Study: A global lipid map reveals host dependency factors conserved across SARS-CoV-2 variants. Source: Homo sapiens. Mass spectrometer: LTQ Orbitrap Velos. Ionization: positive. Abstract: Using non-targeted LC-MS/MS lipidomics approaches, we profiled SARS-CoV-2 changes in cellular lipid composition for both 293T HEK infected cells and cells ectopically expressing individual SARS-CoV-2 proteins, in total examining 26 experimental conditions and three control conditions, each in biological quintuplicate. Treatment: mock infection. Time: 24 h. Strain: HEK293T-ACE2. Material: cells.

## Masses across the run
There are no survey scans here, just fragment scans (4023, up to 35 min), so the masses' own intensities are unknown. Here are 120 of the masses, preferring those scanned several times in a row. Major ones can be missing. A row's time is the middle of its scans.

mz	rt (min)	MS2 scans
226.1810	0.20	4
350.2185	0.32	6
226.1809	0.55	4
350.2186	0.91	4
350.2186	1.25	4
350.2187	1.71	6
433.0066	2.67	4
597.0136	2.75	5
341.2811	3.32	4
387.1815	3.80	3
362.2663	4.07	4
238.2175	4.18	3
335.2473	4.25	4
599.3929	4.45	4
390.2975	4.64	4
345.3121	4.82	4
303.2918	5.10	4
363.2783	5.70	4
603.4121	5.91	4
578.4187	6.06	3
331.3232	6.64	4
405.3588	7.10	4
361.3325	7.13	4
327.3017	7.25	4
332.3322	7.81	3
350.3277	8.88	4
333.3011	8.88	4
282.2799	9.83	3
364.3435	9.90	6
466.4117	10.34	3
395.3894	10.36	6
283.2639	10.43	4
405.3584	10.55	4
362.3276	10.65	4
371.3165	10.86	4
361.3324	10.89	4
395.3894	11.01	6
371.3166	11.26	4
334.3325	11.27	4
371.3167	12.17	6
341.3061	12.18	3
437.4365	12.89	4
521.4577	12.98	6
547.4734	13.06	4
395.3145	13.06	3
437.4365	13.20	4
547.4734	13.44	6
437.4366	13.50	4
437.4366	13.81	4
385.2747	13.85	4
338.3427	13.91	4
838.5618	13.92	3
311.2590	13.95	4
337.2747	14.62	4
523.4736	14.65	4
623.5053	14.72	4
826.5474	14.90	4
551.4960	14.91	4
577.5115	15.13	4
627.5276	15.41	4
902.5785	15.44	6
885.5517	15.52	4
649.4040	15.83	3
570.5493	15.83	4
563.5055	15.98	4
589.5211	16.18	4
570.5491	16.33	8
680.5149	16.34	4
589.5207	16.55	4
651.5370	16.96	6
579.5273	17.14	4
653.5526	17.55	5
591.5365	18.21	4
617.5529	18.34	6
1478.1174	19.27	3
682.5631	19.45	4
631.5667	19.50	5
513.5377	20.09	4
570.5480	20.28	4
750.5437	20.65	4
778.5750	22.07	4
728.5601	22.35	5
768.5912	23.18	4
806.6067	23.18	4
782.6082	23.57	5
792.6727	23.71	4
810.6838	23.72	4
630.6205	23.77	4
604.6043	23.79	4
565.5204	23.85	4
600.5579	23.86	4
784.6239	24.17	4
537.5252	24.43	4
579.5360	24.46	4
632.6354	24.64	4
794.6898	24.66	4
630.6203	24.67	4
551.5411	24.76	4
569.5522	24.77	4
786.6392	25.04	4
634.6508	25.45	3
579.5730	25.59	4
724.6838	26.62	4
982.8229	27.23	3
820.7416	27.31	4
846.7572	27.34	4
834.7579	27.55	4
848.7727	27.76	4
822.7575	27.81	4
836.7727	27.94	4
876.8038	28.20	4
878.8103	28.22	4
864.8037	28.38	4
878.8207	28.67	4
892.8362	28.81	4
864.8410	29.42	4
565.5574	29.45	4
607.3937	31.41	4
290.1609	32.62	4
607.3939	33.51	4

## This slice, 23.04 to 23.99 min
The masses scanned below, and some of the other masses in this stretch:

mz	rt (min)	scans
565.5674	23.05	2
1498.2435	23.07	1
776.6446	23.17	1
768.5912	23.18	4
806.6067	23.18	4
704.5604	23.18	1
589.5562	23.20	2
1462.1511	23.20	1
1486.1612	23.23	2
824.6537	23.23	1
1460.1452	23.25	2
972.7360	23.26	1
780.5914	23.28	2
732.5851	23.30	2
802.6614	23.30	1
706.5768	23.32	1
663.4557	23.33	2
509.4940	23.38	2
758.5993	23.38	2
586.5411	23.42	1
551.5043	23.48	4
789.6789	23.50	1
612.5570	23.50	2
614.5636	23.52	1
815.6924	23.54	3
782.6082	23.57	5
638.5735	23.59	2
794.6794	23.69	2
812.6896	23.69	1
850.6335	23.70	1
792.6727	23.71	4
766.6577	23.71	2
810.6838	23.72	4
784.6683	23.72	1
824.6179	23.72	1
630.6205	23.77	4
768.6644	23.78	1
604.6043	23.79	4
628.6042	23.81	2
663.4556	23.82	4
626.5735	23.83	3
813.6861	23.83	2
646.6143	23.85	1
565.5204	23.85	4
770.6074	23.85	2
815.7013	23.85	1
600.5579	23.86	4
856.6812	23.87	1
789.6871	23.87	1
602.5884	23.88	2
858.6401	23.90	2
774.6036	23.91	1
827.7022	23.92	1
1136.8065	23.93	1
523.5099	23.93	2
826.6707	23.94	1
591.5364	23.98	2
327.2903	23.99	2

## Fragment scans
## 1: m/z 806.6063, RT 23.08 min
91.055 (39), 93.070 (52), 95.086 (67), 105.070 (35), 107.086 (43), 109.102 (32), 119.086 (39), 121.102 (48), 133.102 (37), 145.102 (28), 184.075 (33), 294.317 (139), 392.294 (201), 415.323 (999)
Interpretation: The ion is C47H85NO7P+. Class: Glycerophospholipids.
Annotated peaks: 415.323 = C27H43O3+; 294.317 = C20H40N+; 121.102 = C9H13+; 107.086 = C8H11+; 95.086 = C7H11+; 93.070 = C7H9+

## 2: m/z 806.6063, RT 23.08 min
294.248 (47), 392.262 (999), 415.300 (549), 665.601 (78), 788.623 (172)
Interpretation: The ion is C47H85NO7P+. Class: Glycerophospholipids. This scan alone may not settle the call.
Annotated peaks: 665.601 = C42H82O3P+; 392.262 = C26H34NO2+

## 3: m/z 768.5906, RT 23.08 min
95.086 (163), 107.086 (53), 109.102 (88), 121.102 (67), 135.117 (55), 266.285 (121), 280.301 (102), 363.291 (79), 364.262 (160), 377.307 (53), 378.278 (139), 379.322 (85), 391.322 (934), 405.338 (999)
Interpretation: Ion formula probably C44H83NO7P+. Class: Glycerophospholipids.
Annotated peaks: 405.338 = C26H45O3+; 391.322 = C25H43O3+; 379.322 = C24H43O3+; 378.278 = C19H41NO4P+; 377.307 = C24H41O3+; 364.262 = C18H39NO4P+; 363.291 = C23H39O3+; 280.301 = C19H38N+; 266.285 = C18H36N+; 135.117 = C10H15+; 121.102 = C9H13+; 109.102 = C8H13+; 107.086 = C8H11+; 95.086 = C7H11+

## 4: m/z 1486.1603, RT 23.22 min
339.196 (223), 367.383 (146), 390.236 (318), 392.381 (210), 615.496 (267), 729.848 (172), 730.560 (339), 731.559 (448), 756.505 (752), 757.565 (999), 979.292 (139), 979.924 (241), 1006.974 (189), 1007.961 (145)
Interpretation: Ion formula probably C82H164N2NaO14P2+. This ion alone may not settle the call. Some main peaks are unassigned, so the spectrum may be mixed.

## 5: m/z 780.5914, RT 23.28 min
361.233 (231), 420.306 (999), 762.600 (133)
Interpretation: Ion formula probably C45H83NO7P+. This scan alone may not settle the call.

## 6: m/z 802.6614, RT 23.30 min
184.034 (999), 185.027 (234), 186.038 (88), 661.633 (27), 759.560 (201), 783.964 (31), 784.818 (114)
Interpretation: Ion formula probably C46H91NO7P+. The selected precursor is its M+2 isotope peak.

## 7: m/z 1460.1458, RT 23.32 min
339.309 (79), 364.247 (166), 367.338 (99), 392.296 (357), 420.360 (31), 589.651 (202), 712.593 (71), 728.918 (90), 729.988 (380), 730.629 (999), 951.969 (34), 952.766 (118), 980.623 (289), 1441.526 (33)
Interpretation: Ion formula probably C82H161N2O14P2+. This ion alone may not settle the call. Some main peaks are unassigned, so the spectrum may be mixed.

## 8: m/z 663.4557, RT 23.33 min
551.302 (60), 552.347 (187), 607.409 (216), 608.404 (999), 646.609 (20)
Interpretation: [M+H]+ of C42H63O4P, probably Tris(2,4-di-tert-butylphenyl)phosphate, CC(C)(C)c1ccc(OP(=O)(Oc2ccc(C(C)(C)C)cc2C(C)(C)C)Oc2ccc(C(C)(C)C)cc2C(C)(C)C)c(C(C)(C)C)c1. Class: Organic phosphoric acids and derivatives. This scan alone may not settle the call.
Annotated peaks: 608.404 = C38H57O4P+•
Structure candidates for C42H63O4P [M+H]+, most likely first: Tris(2,4-di-tert-butylphenyl)phosphate, CC(C)(C)c1ccc(OP(=O)(Oc2ccc(C(C)(C)C)cc2C(C)(C)C)Oc2ccc(C(C)(C)C)cc2C(C)(C)C)c(C(C)(C)C)c1 (0.78); not listed (0.22)

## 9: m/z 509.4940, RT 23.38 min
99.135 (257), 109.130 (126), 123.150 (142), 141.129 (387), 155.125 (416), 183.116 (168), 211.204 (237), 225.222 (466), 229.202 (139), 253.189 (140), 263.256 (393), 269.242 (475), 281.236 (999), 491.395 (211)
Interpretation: Ion formula probably C33H65O3+. Some main peaks are unassigned, so the spectrum may be mixed.

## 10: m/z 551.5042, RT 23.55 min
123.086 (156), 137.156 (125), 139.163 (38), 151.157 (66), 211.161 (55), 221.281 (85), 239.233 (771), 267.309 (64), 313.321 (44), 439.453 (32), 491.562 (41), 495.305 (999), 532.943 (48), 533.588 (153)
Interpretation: Ion formula probably C35H67O4+. Some main peaks are unassigned, so the spectrum may be mixed.

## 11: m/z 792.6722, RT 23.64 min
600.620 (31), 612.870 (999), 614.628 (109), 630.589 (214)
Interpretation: The ion is C48H90NO7+. This scan alone may not settle the call. Some main peaks are unassigned, so the spectrum may be mixed.

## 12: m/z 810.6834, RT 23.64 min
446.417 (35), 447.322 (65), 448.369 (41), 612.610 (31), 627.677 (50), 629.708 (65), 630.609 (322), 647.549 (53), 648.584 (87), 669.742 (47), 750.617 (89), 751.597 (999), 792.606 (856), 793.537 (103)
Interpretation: Ion formula probably C48H92NO8+.

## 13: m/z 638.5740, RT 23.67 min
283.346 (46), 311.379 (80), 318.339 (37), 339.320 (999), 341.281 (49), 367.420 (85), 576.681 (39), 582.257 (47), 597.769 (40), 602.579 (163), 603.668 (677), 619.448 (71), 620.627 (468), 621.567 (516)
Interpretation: Ion formula probably C39H76NO5+. Some main peaks are unassigned, so the spectrum may be mixed.

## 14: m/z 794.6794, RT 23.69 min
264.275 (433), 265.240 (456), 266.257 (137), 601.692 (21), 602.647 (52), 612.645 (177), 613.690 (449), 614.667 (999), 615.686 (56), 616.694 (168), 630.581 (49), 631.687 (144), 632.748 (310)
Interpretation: Ion formula probably C48H90NO7+. The selected precursor is its M+2 isotope peak.

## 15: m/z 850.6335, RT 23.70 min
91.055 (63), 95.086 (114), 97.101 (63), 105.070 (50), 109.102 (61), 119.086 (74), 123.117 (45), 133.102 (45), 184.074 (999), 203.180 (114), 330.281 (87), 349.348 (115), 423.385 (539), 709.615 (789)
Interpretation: The ion is C49H89NO8P+. Class: Glycerophospholipids.
Annotated peaks: 709.615 = C47H81O4+; 423.385 = C27H51O3+; 349.348 = C24H45O+; 330.281 = C22H36NO+; 203.180 = C15H23+; 184.074 = C5H15NO4P+; 133.102 = C10H13+; 123.117 = C9H15+; 119.086 = C9H11+; 109.102 = C8H13+; 105.070 = C8H9+; 97.101 = C7H13+; 95.086 = C7H11+; 91.055 = C7H7+

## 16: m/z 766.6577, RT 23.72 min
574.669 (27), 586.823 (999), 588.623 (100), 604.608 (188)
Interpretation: Ion formula probably C46H88NO7+. Some main peaks are unassigned, so the spectrum may be mixed.

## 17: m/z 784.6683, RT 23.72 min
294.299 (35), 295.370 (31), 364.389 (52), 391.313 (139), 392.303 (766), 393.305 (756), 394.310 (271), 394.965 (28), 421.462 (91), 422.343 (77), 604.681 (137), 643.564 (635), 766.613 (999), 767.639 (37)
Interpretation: Ion formula probably C46H90NO8+. This scan alone may not settle the call.
Annotated peaks: 604.681 = C42H86N+; 422.343 = C29H44NO+; 393.305 = C27H39NO+•; 392.303 = C20H42NO6+

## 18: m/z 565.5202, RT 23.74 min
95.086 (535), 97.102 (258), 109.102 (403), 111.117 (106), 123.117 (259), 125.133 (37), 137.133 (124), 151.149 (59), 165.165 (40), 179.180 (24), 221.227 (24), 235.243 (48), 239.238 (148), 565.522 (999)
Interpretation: Ion formula probably C36H69O4+.
Annotated peaks: 565.522 = C36H69O4+ precursor; 239.238 = C16H31O+; 235.243 = C17H31+; 221.227 = C16H29+; 179.180 = C13H23+; 165.165 = C12H21+; 151.149 = C11H19+; 137.133 = C10H17+; 125.133 = C9H17+; 123.117 = C9H15+; 111.117 = C8H15+; 109.102 = C8H13+; 97.102 = C7H13+; 95.086 = C7H11+

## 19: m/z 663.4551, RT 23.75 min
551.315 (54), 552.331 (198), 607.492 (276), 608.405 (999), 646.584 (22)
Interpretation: [M+H]+ of C42H63O4P, probably Tris(2,4-di-tert-butylphenyl)phosphate, CC(C)(C)c1ccc(OP(=O)(Oc2ccc(C(C)(C)C)cc2C(C)(C)C)Oc2ccc(C(C)(C)C)cc2C(C)(C)C)c(C(C)(C)C)c1. Class: Organic phosphoric acids and derivatives. This scan alone may not settle the call.
Annotated peaks: 608.405 = C38H57O4P+•
Structure candidates for C42H63O4P [M+H]+, most likely first: Tris(2,4-di-tert-butylphenyl)phosphate, CC(C)(C)c1ccc(OP(=O)(Oc2ccc(C(C)(C)C)cc2C(C)(C)C)Oc2ccc(C(C)(C)C)cc2C(C)(C)C)c(C(C)(C)C)c1 (0.74); not listed (0.26)

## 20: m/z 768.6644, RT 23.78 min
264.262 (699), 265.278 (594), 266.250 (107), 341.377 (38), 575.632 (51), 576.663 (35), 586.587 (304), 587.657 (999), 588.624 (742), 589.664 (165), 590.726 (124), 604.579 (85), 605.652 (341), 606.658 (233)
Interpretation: Ion formula probably C46H88NO7+. The selected precursor is its M+2 isotope peak.

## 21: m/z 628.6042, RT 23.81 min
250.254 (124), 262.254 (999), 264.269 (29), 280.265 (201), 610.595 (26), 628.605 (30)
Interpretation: The ion is C42H78NO2+.
Annotated peaks: 628.605 = C42H78NO2+ precursor; 280.265 = C18H34NO+; 262.254 = C18H32N+; 250.254 = C17H32N+

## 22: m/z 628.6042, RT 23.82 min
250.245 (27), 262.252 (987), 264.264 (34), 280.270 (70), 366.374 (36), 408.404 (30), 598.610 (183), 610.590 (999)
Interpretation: Ion formula probably C42H78NO2+.

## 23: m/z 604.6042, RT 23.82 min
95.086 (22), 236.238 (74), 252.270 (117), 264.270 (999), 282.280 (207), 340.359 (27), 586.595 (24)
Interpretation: The fragments point to ceramide: Cer 18:1;O2/22:0, C40H79NO3, [M+H-H2O]+. Double-bond positions are not determined.
Annotated peaks: 282.280 = C18H36NO+; 264.270 = C18H34N+; 252.270 = C17H34N+; 236.238 = C16H30N+

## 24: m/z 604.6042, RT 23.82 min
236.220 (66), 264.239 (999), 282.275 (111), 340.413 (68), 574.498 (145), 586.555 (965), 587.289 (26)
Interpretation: The ion is C40H78NO2+. This scan alone may not settle the call. Some main peaks are unassigned, so the spectrum may be mixed.

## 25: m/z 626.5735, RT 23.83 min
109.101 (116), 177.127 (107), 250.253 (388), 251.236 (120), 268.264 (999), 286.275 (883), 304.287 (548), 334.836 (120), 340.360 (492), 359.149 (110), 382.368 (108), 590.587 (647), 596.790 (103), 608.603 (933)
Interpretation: [M+H]+ of Cer 38:1;O4, C38H75NO5.
Annotated peaks: 382.368 = C24H48NO2+; 340.360 = C22H46NO+; 304.287 = C17H38NO3+; 286.275 = C17H36NO2+; 268.264 = C17H34NO+; 251.236 = C17H31O+; 250.253 = C17H32N+; 177.127 = C12H17O+; 109.101 = C8H13+

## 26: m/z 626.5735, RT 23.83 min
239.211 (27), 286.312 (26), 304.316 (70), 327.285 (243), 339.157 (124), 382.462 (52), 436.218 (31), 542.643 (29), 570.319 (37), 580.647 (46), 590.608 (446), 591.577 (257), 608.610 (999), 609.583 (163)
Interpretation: Ion formula probably C38H76NO5+. Some main peaks are unassigned, so the spectrum may be mixed.

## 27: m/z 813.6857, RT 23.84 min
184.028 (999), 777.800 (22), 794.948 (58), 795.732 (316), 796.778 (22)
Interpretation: Probably SM 42:2;O2, C47H93N2O6P, as [M+H]+. This scan alone may not settle the call.

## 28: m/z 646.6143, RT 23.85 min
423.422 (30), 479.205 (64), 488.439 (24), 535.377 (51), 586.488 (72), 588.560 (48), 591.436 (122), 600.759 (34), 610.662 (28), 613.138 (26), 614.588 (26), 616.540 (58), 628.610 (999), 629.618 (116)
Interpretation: Ion formula probably C42H80NO3+. This scan alone may not settle the call.

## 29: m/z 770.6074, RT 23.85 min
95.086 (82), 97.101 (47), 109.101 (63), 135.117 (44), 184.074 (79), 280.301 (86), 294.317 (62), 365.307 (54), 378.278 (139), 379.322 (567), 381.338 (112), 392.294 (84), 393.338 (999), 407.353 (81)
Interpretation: Ion C44H85NO7P+, likely [M+H]+ of C44H84NO7P; structure open. Class: Glycerophospholipids.
Annotated peaks: 407.353 = C26H47O3+; 393.338 = C25H45O3+; 381.338 = C24H45O3+; 379.322 = C24H43O3+; 365.307 = C23H41O3+; 294.317 = C20H40N+; 280.301 = C19H38N+; 184.074 = C5H15NO4P+; 135.117 = C10H15+; 109.101 = C8H13+; 97.101 = C7H13+; 95.086 = C7H11+

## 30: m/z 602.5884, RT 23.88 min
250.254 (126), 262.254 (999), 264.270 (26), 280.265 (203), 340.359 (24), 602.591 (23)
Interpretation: The ion is C40H76NO2+. Class: Fatty Acyls.
Annotated peaks: 602.591 = C40H76NO2+ precursor; 280.265 = C18H34NO+; 262.254 = C18H32N+; 250.254 = C17H32N+

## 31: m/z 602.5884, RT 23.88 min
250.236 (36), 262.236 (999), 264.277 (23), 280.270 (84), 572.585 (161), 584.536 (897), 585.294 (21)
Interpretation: The ion is C40H76NO2+. This scan alone may not settle the call. Some main peaks are unassigned, so the spectrum may be mixed.

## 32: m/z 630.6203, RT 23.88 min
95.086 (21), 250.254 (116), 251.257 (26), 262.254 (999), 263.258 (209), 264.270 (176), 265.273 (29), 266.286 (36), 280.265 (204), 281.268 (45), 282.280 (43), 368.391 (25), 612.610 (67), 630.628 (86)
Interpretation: Tentatively the lipid Cer 42:2;O2 (C42H81NO3, [M+H-H2O]+).
Annotated peaks: 612.610 = C42H78NO+ loss of H2O; 282.280 = C18H36NO+; 280.265 = C18H34NO+; 264.270 = C18H34N+; 262.254 = C18H32N+; 250.254 = C17H32N+

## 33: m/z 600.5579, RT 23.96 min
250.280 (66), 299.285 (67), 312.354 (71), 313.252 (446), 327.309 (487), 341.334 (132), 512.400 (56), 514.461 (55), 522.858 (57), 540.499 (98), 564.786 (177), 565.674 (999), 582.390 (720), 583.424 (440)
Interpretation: Ion formula probably C36H74NO5+. Some main peaks are unassigned, so the spectrum may be mixed.

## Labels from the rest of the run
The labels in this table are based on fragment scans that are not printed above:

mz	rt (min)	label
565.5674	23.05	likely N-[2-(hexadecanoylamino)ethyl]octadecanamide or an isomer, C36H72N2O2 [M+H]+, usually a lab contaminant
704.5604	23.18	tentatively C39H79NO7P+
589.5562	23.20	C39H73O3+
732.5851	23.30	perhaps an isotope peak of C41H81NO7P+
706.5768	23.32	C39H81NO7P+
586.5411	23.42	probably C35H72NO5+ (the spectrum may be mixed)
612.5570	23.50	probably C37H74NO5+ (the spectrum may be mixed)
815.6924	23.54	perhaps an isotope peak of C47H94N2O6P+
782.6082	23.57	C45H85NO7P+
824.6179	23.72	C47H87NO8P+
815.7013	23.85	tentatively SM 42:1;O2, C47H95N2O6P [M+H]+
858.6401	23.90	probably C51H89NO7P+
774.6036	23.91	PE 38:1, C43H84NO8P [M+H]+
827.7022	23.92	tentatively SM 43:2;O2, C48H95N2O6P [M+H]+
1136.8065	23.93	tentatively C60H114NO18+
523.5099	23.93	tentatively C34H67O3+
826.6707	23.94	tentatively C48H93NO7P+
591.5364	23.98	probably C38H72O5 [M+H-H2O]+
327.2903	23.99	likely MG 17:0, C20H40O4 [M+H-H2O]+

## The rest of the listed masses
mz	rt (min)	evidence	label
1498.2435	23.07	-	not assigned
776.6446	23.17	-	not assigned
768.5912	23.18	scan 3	tentatively C44H83NO7P+
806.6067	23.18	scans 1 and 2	C47H85NO7P+
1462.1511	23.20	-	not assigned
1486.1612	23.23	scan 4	tentatively C82H164N2NaO14P2+ (the spectrum may be mixed)
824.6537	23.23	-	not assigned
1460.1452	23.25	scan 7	tentatively C82H161N2O14P2+ (the spectrum may be mixed)
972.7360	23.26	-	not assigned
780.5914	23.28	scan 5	tentatively C45H83NO7P+
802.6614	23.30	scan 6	perhaps an isotope peak of C46H91NO7P+
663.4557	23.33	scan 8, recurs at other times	likely Tris(2,4-di-tert-butylphenyl)phosphate, C42H63O4P [M+H]+, usually a lab contaminant (perhaps background, or a peak's tail)
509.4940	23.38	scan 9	tentatively C33H65O3+ (the spectrum may be mixed)
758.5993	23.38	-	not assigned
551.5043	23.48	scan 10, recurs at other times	tentatively C35H67O4+ (the spectrum may be mixed) (perhaps background, or a peak's tail)
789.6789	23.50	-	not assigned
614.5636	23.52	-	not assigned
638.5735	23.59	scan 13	tentatively C39H76NO5+ (the spectrum may be mixed)
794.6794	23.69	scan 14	perhaps an isotope peak of C48H90NO7+
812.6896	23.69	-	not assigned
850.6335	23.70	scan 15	C49H89NO8P+
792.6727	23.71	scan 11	probably C48H90NO7+ (the spectrum may be mixed)
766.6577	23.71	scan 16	tentatively C46H88NO7+ (the spectrum may be mixed)
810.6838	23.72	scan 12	tentatively C48H92NO8+
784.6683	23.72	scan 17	tentatively C46H90NO8+
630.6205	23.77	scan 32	tentatively Cer 42:2;O2, C42H81NO3 [M+H-H2O]+
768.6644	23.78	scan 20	perhaps an isotope peak of C46H88NO7+
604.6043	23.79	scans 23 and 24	Cer 18:1;O2/22:0, C40H79NO3 [M+H-H2O]+
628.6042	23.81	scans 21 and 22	C42H78NO2+
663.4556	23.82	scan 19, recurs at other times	likely Tris(2,4-di-tert-butylphenyl)phosphate, C42H63O4P [M+H]+, usually a lab contaminant (perhaps background, or a peak's tail)
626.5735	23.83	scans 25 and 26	Cer 38:1;O4, C38H75NO5 [M+H]+
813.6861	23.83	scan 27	likely SM 42:2;O2, C47H93N2O6P [M+H]+
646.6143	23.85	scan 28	tentatively C42H80NO3+
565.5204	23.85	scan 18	tentatively C36H69O4+
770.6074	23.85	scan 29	probably C44H84NO7P [M+H]+
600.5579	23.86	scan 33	tentatively C36H74NO5+ (the spectrum may be mixed)
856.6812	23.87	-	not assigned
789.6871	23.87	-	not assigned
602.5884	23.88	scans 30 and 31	C40H76NO2+